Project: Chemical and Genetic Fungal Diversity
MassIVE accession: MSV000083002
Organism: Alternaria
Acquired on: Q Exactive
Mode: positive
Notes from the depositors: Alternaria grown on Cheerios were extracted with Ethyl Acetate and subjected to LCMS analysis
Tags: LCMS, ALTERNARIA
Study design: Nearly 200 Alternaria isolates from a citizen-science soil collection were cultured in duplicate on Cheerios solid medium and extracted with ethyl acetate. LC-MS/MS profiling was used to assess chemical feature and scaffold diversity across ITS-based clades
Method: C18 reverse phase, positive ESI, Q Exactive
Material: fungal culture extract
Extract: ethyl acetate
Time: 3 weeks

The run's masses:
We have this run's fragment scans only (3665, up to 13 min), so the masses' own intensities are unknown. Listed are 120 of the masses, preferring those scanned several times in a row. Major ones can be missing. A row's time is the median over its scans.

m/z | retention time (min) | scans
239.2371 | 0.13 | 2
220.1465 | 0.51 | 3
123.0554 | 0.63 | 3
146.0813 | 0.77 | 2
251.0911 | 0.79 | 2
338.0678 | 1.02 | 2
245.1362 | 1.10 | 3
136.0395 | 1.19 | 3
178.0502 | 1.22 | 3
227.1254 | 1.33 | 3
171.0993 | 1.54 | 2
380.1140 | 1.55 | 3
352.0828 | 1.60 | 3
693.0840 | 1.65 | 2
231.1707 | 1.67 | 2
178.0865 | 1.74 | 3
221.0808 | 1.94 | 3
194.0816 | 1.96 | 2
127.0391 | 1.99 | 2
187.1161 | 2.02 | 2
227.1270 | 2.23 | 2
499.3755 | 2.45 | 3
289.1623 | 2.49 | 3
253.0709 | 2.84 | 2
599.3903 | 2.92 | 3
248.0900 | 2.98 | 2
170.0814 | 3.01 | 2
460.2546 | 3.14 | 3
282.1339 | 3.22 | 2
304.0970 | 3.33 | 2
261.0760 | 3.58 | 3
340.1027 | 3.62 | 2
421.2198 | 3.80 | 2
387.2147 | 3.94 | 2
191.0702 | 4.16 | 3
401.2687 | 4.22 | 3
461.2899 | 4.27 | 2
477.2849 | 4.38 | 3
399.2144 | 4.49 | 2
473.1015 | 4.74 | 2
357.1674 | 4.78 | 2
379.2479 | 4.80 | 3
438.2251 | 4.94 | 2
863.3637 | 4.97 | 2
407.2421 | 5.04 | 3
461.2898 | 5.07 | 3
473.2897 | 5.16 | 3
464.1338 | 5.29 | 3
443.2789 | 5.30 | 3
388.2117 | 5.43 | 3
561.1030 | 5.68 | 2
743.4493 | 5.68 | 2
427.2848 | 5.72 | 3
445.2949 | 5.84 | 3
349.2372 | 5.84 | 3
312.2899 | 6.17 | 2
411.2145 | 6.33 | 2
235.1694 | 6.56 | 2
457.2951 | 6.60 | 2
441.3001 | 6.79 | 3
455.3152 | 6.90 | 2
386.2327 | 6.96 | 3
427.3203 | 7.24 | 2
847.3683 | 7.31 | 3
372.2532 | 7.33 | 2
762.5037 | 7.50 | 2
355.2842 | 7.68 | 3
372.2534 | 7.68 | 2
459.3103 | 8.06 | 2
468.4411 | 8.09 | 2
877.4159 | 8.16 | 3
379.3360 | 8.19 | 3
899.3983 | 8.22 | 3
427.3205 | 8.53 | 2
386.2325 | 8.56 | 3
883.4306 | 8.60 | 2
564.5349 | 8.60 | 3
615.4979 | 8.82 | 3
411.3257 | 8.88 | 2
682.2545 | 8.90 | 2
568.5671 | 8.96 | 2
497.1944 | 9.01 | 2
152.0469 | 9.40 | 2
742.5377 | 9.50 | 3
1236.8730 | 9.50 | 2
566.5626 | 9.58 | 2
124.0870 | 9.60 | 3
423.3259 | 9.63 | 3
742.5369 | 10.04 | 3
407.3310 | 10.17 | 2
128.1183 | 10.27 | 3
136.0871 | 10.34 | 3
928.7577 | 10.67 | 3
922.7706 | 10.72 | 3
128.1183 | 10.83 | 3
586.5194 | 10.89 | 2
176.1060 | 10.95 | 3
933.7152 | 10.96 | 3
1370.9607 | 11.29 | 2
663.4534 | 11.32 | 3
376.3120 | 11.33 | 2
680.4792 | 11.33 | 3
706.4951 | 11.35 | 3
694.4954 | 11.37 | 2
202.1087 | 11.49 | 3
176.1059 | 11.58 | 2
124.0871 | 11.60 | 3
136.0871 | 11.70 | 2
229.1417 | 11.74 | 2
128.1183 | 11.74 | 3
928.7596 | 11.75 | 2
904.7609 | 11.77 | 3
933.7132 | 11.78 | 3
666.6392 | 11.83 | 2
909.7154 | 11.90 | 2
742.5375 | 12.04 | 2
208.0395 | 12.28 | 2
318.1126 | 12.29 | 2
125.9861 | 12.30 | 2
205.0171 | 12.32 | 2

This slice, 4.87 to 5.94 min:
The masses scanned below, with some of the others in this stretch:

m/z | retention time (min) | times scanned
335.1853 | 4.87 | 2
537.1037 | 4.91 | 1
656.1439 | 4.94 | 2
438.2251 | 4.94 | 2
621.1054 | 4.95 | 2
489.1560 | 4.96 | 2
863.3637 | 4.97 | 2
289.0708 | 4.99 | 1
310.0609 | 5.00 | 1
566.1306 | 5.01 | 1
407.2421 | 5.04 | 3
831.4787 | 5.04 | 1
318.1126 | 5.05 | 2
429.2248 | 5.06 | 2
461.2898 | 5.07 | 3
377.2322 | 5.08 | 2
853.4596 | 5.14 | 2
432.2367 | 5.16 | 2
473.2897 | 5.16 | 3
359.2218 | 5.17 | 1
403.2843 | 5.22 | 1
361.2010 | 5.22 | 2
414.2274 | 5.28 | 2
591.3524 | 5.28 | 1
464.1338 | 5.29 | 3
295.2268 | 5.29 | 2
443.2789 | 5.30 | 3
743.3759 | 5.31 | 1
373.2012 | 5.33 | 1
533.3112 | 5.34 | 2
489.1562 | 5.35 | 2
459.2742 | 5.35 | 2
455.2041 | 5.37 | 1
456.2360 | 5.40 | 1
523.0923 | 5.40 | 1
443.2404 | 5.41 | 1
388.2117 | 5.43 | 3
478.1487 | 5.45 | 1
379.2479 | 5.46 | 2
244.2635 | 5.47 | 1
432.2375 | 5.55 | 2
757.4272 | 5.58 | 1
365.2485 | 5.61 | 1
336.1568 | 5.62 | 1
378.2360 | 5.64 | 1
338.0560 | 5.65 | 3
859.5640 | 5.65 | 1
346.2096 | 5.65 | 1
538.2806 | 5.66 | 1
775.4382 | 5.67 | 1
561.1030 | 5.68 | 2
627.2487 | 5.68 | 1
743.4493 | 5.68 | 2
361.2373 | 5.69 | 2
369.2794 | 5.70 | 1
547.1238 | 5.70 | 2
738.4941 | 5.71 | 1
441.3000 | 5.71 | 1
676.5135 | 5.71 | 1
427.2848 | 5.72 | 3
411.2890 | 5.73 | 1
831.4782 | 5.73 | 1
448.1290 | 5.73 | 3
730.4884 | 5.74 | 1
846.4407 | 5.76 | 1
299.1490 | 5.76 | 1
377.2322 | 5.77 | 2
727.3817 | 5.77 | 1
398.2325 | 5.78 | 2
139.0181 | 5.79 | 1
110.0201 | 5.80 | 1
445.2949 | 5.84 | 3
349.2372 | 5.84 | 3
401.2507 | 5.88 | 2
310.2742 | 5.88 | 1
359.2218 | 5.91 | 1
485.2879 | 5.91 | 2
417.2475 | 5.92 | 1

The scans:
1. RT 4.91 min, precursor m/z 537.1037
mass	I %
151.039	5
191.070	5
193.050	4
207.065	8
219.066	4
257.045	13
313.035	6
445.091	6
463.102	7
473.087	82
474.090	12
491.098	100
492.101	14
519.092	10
Likely formula C27H20O12 ([M+H]+, ion C27H21O12+). (p = 0.95).
Peaks:
- 519.092 C27H19O11+ (H2O lost)
- 491.098 C26H19O10+ (CH2O2 lost)
- 473.087 C26H17O9+ (CH2O2 + H2O lost)
- 463.102 C25H19O9+ (C2H2O3 lost)
- 445.091 C25H17O8+ (C2H4O4 lost)
- 313.035 C16H9O7+
- 257.045 C14H9O5+
- 207.065 C11H11O4+
- 193.050 C10H9O4+
- 191.070 C11H11O3+
- 151.039 C8H7O3+

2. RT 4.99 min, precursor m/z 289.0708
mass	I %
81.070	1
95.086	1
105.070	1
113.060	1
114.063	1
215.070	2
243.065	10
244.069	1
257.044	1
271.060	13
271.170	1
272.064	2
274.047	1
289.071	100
Level 3: related to the [M+H]+ ion of Phenylacetic acid, O=C(O)Cc1ccccc1, with +C7H4O4 (+152.0110 Da). 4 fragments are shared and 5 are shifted. Ion C15H13O6+, neutral C15H12O6. The formula is firmer than the structure.
Peaks:
- 289.071 C15H13O6+ (precursor)
- 271.060 C15H11O5+ (H2O lost)
- 243.065 C14H11O4+ (CH2O2 lost)

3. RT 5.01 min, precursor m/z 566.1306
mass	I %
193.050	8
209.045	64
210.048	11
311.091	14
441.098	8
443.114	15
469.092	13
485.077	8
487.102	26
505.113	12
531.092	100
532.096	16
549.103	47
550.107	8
Neutral losses: NH3 to 549.103, H2O + NH3 to 531.092. Formula candidates: C26H26ClN3NaO8+ 0.26. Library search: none.

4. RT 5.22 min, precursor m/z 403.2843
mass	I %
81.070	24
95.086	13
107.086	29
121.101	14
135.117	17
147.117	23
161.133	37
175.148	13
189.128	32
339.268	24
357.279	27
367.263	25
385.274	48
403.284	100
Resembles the [M+H-H2O]+ spectrum of Methyl Deoxycholate (COC(=O)CCC(C)C1CCC2C3CCC4CC(O)CCC4(C)C3CC(O)C12C, m/z 389.3050); the precursor differs by +O -H2. (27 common, 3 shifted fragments) That gives C25H39O4+. The scaffold is a hypothesis.
Peaks:
- 403.284 C25H39O4+ (precursor)
- 385.274 C25H37O3+ (H2O lost)
- 357.279 C24H37O2+ (CH2O2 lost)
- 339.268 C24H35O+ (CH2O2 + H2O lost)
- 189.128 C13H17O+
- 175.148 C13H19+
- 161.133 C12H17+
- 147.117 C11H15+
- 135.117 C10H15+
- 107.086 C8H11+
- 95.086 C7H11+
- 81.070 C6H9+

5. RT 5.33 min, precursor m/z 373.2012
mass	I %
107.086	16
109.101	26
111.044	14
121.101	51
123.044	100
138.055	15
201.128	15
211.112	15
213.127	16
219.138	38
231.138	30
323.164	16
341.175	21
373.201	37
Ion formula C22H29O5+; adduct and structure open. (p = 1.00). Class: Prenol lipids.
Peaks:
- 373.201 C22H29O5+ (precursor)
- 341.175 C21H25O4+ (CH4O lost)
- 323.164 C21H23O3+
- 231.138 C15H19O2+
- 219.138 C14H19O2+
- 213.127 C15H17O+
- 211.112 C15H15O+
- 201.128 C14H17O+
- 123.044 C7H7O2+
- 111.044 C6H7O2+
- 109.101 C8H13+
- 107.086 C8H11+

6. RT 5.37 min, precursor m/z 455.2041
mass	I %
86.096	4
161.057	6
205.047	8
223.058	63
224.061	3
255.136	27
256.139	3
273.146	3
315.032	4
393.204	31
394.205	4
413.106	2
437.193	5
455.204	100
Likely formula C24H32O7 ([M+Na]+, ion C24H32NaO7+). (p = 0.95).
Peaks:
- 455.204 C24H32NaO7+ (precursor)
- 437.193 C24H30NaO6+ (H2O lost)
- 393.204 C23H30NaO4+ (CH2O3 lost)
- 255.136 C15H20NaO2+
- 223.058 C9H12NaO5+
- 205.047 C9H10NaO4+
- 161.057 C8H10NaO2+

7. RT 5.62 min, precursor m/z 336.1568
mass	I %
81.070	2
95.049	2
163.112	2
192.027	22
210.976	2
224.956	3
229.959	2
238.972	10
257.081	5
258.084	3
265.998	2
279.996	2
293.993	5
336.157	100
Ion formula C19H23NNaO3+; adduct and structure open. This ion alone may not settle the call.

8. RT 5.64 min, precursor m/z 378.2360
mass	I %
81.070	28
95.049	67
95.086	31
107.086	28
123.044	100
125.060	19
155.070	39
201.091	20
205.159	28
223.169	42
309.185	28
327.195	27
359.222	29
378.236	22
Small ions: 155.070 C8H11O3+, 125.060 C7H9O2+, 123.044 C7H7O2+, 107.086 C8H11+, 95.086 C7H11+, 95.049 C6H7O+, 81.070 C6H9+. No formula scored well. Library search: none.

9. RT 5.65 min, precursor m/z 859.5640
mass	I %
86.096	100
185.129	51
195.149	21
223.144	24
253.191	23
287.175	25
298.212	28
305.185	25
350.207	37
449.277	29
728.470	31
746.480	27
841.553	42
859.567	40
Neutral losses: H2O to 841.553. Small ions: 86.096 C5H12N+. No formula scored well. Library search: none.

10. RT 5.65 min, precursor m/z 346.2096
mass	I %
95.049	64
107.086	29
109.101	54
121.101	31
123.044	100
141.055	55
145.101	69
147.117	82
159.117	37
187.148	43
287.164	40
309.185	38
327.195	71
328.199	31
Best ion formula, uncertain: C21H29O4+. The selected precursor is its M+1 isotope peak. (p = 0.78)

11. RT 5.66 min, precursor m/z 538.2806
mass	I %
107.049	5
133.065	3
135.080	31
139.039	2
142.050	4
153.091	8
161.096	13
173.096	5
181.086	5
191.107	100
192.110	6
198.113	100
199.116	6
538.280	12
Formula candidates: C31H40NO7+ 0.67. Assuming C31H40NO7+: peaks explained: 198.113 C10H16NO3+, 191.107 C12H15O2+, 181.086 C10H13O3+, 173.096 C12H13O+, 161.096 C11H13O+, 153.091 C9H13O2+, 135.080 C9H11O+, 107.049 C7H7O+. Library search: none.

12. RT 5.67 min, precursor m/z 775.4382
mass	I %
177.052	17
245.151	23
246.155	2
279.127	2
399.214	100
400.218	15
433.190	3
Likely formula C22H32O5 ([2M+Na]+, ion C44H64NaO10+). This ion alone may not settle the call. (p = 0.82).
Peaks:
- 399.214 C22H32NaO5+
- 245.151 C14H22NaO2+
- 177.052 C8H10NaO3+

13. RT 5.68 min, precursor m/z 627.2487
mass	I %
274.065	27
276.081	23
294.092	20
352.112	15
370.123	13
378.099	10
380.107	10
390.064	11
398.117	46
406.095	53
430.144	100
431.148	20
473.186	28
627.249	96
Formula candidates: C39H35N2O6+ 0.15. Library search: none.

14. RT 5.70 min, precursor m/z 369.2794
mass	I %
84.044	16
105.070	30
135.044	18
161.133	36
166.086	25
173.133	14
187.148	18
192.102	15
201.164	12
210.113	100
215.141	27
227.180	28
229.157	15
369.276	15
Ion formula C25H37O2+; adduct and structure open.

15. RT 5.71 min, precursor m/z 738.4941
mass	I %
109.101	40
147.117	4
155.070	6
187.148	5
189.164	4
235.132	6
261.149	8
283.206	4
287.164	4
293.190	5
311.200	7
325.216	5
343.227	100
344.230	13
Best ion formula, uncertain: C44H68NO8+. This ion alone may not settle the call. (p = 0.67).
Peaks:
- 343.227 C22H31O3+
- 325.216 C22H29O2+
- 311.200 C21H27O2+
- 293.190 C21H25O+
- 287.164 C18H23O3+
- 261.149 C16H21O3+
- 235.132 C14H19O3+
- 187.148 C14H19+
- 155.070 C8H11O3+
- 109.101 C8H13+

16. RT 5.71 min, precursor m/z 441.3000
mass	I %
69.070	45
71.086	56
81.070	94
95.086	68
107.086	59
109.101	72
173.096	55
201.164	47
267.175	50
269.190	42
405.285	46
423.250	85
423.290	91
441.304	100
Neutral losses: H2O to 423.290. Small ions: 109.101 C8H13+, 107.086 C8H11+, 95.086 C7H11+, 81.070 C6H9+, 71.086 C5H11+, 69.070 C5H9+. No formula scored well. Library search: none.

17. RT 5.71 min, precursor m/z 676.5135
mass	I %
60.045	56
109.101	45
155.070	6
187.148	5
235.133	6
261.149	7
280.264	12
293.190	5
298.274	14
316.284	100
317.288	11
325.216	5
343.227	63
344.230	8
Formula candidates: C40H70NO7+ 0.54. The first would be C40H69NO7 as [M+H]+. Assuming C40H70NO7+: fragments: 343.227 C22H31O3+, 325.216 C22H29O2+, 316.284 C18H38NO3+, 298.274 C18H36NO2+, 293.190 C21H25O+, 280.264 C18H34NO+, 261.149 C16H21O3+, 235.133 C14H19O3+, 187.148 C14H19+, 155.070 C8H11O3+, 109.101 C8H13+, 60.045 C2H6NO+. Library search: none.

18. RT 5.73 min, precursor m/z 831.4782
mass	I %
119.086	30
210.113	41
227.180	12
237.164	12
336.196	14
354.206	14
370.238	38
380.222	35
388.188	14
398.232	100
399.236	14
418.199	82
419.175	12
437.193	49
Best ion formula, uncertain: C48H67N2O10+. (p = 0.60).
Peaks:
- 437.193 C21H29N2O8+
- 419.175 C28H23N2O2+
- 418.199 C23H30O7+•
- 398.232 C24H32NO4+
- 388.188 C22H28O6+•
- 380.222 C24H30NO3+
- 370.238 C23H32NO3+
- 354.206 C22H28NO3+
- 336.196 C22H26NO2+
- 237.164 C18H21+
- 227.180 C17H23+
- 210.113 C11H16NO3+
- 119.086 C9H11+

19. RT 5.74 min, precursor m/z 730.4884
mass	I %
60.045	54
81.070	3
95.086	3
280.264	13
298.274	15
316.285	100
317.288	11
Formula candidates: C42H68NO9+ 0.68. The first would be C42H67NO9 as [M+H]+. Assuming C42H68NO9+: peaks explained: 316.285 C18H38NO3+, 298.274 C18H36NO2+, 280.264 C18H34NO+, 60.045 C2H6NO+. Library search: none.

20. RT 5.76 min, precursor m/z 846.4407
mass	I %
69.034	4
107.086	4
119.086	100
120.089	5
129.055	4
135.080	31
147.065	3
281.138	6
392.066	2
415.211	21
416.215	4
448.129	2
[2M+NH4]+ of C24H30O6; a weak lead is Dimethyldibenzylidene sorbitol, Cc1ccc(C2OC3COC(c4ccc(C)c(C)c4)OC3C(C(O)CO)O2)cc1C or something close to it. This ion alone may not settle the call. (p = 0.57).
Peaks:
- 415.211 C24H31O6+
- 281.138 C15H21O5+
- 135.080 C9H11O+
- 119.086 C9H11+

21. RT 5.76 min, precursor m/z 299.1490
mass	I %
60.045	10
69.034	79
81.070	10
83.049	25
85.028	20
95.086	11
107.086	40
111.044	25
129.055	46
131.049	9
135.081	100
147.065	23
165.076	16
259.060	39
Best ion formula, uncertain: C15H23O6+. This ion alone may not settle the call. (p = 0.88).
Peaks:
- 165.076 C6H13O5+
- 147.065 C6H11O4+
- 135.081 C9H11O+
- 131.049 C9H7O+
- 129.055 C6H9O3+
- 111.044 C6H7O2+
- 107.086 C8H11+
- 95.086 C7H11+
- 85.028 C4H5O2+
- 83.049 C5H7O+
- 81.070 C6H9+
- 69.034 C4H5O+

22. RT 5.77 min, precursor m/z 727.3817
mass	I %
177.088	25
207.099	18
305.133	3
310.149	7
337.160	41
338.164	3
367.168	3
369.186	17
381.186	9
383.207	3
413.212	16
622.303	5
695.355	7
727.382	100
Best ion formula, uncertain: C27H52N12NaO10+. (p = 0.52).
Peaks:
- 727.382 C27H52N12NaO10+ (precursor)
- 695.355 C26H48N12NaO9+ (CH4O lost)
- 622.303 C23H41N11NaO8+
- 310.149 C11H21N5NaO4+
Chance of each structure for C27H52N12O10 [M+Na]+:
- COCN(COC)c1nc(N(COC)COC)nc(N(COC)CN(COC)c2nc(N(COC)COC)nc(N(COC)COC)n2)n1 (0.46)
- none of these (0.54)

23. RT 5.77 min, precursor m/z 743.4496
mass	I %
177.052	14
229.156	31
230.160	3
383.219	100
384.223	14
Best ion formula, uncertain: C44H64NaO8+. (p = 0.81).
Peaks:
- 383.219 C22H32NaO4+
- 229.156 C14H22NaO+
- 177.052 C8H10NaO3+

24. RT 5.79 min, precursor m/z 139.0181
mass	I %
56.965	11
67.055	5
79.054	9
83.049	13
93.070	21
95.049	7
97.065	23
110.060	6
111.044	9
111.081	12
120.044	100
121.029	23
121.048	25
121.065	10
Reads as calcium adduct ion (CaC4H7N2O+). A better scan would help confirm this. (p = 0.77)

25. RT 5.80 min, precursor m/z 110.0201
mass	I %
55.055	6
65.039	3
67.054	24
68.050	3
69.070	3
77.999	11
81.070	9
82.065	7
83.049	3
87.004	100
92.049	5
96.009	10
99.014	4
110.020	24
No formula scored well. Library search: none.

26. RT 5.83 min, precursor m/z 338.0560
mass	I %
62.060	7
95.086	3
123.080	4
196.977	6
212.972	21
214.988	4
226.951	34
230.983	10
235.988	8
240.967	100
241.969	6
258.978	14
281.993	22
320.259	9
Likely inorganic or metal-containing ion. (p = 0.80)

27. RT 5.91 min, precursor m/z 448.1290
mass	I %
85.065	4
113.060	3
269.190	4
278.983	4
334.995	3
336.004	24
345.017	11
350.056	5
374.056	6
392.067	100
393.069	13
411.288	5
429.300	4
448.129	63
Likely metal adduct ion. (p = 0.50)

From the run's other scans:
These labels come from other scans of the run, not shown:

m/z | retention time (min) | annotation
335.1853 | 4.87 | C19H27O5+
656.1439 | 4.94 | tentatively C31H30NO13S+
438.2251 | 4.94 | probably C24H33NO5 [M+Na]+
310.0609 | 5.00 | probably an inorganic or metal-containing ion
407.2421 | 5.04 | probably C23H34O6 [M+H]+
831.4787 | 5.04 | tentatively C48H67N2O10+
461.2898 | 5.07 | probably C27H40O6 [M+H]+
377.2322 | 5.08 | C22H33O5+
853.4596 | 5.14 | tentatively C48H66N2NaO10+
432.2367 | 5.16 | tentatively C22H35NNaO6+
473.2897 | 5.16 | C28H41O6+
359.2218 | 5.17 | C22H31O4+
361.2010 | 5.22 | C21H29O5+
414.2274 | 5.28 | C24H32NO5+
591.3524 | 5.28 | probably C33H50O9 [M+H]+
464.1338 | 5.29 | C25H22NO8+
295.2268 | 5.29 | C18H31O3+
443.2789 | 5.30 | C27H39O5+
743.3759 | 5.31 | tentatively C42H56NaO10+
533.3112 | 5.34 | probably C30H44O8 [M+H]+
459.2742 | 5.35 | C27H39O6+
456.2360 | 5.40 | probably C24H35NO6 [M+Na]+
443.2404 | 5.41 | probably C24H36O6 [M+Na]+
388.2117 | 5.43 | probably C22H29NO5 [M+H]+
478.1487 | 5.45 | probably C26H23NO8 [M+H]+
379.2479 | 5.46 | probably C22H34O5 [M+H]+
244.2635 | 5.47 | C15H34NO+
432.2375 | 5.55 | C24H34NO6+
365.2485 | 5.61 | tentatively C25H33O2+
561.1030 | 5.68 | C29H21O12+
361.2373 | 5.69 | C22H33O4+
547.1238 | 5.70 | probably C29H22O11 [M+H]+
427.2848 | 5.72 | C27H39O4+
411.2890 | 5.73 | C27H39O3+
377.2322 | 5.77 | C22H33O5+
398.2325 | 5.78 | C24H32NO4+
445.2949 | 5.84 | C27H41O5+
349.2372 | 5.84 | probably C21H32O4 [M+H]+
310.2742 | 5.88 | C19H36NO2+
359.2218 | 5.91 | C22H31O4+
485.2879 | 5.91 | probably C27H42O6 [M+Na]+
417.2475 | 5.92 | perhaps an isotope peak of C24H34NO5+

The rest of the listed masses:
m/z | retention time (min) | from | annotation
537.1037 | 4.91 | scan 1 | probably C27H20O12 [M+H]+
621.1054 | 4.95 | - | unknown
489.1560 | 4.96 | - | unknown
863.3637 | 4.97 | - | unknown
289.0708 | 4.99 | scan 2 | probably C15H12O6 [M+H]+
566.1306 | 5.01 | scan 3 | unknown
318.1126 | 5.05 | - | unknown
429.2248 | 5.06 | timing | probably [M+Na]+ of the molecule that gives 407.2421 (C23H34O6)
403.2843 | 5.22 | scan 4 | C25H39O4+
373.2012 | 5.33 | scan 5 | C22H29O5+
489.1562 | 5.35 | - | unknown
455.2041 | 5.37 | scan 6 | probably C24H32O7 [M+Na]+
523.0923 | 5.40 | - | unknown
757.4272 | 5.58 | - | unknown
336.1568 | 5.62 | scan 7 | probably C19H23NNaO3+
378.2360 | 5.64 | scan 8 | unknown
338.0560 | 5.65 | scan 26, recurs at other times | probably an inorganic or metal-containing ion (perhaps background, or a peak's tail)
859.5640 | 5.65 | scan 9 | unknown
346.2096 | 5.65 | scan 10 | perhaps an isotope peak of C21H29O4+
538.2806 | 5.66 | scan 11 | unknown
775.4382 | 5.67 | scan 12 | probably C22H32O5 [2M+Na]+
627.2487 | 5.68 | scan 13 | unknown
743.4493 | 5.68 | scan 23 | tentatively C44H64NaO8+
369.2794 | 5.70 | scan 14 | probably C25H37O2+
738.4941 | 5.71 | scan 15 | tentatively C44H68NO8+
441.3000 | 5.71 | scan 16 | unknown
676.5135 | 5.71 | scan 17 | unknown
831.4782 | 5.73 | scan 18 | tentatively C48H67N2O10+
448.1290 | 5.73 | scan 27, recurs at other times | probably a metal adduct ion (perhaps background, or a peak's tail)
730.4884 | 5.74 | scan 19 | unknown
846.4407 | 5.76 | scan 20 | tentatively Dimethyldibenzylidene sorbitol or an isomer, C24H30O6 [2M+NH4]+
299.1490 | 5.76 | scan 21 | tentatively C15H23O6+
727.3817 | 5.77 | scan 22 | tentatively C27H52N12NaO10+
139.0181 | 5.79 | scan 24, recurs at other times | probably a calcium adduct ion (perhaps background, or a peak's tail)
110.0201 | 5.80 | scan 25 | unknown
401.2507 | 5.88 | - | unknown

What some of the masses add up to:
- At 5.04 min, 2 masses probably come from one molecule, C23H34O6: 407.2421 [M+H]+ and 429.2248 [M+Na]+.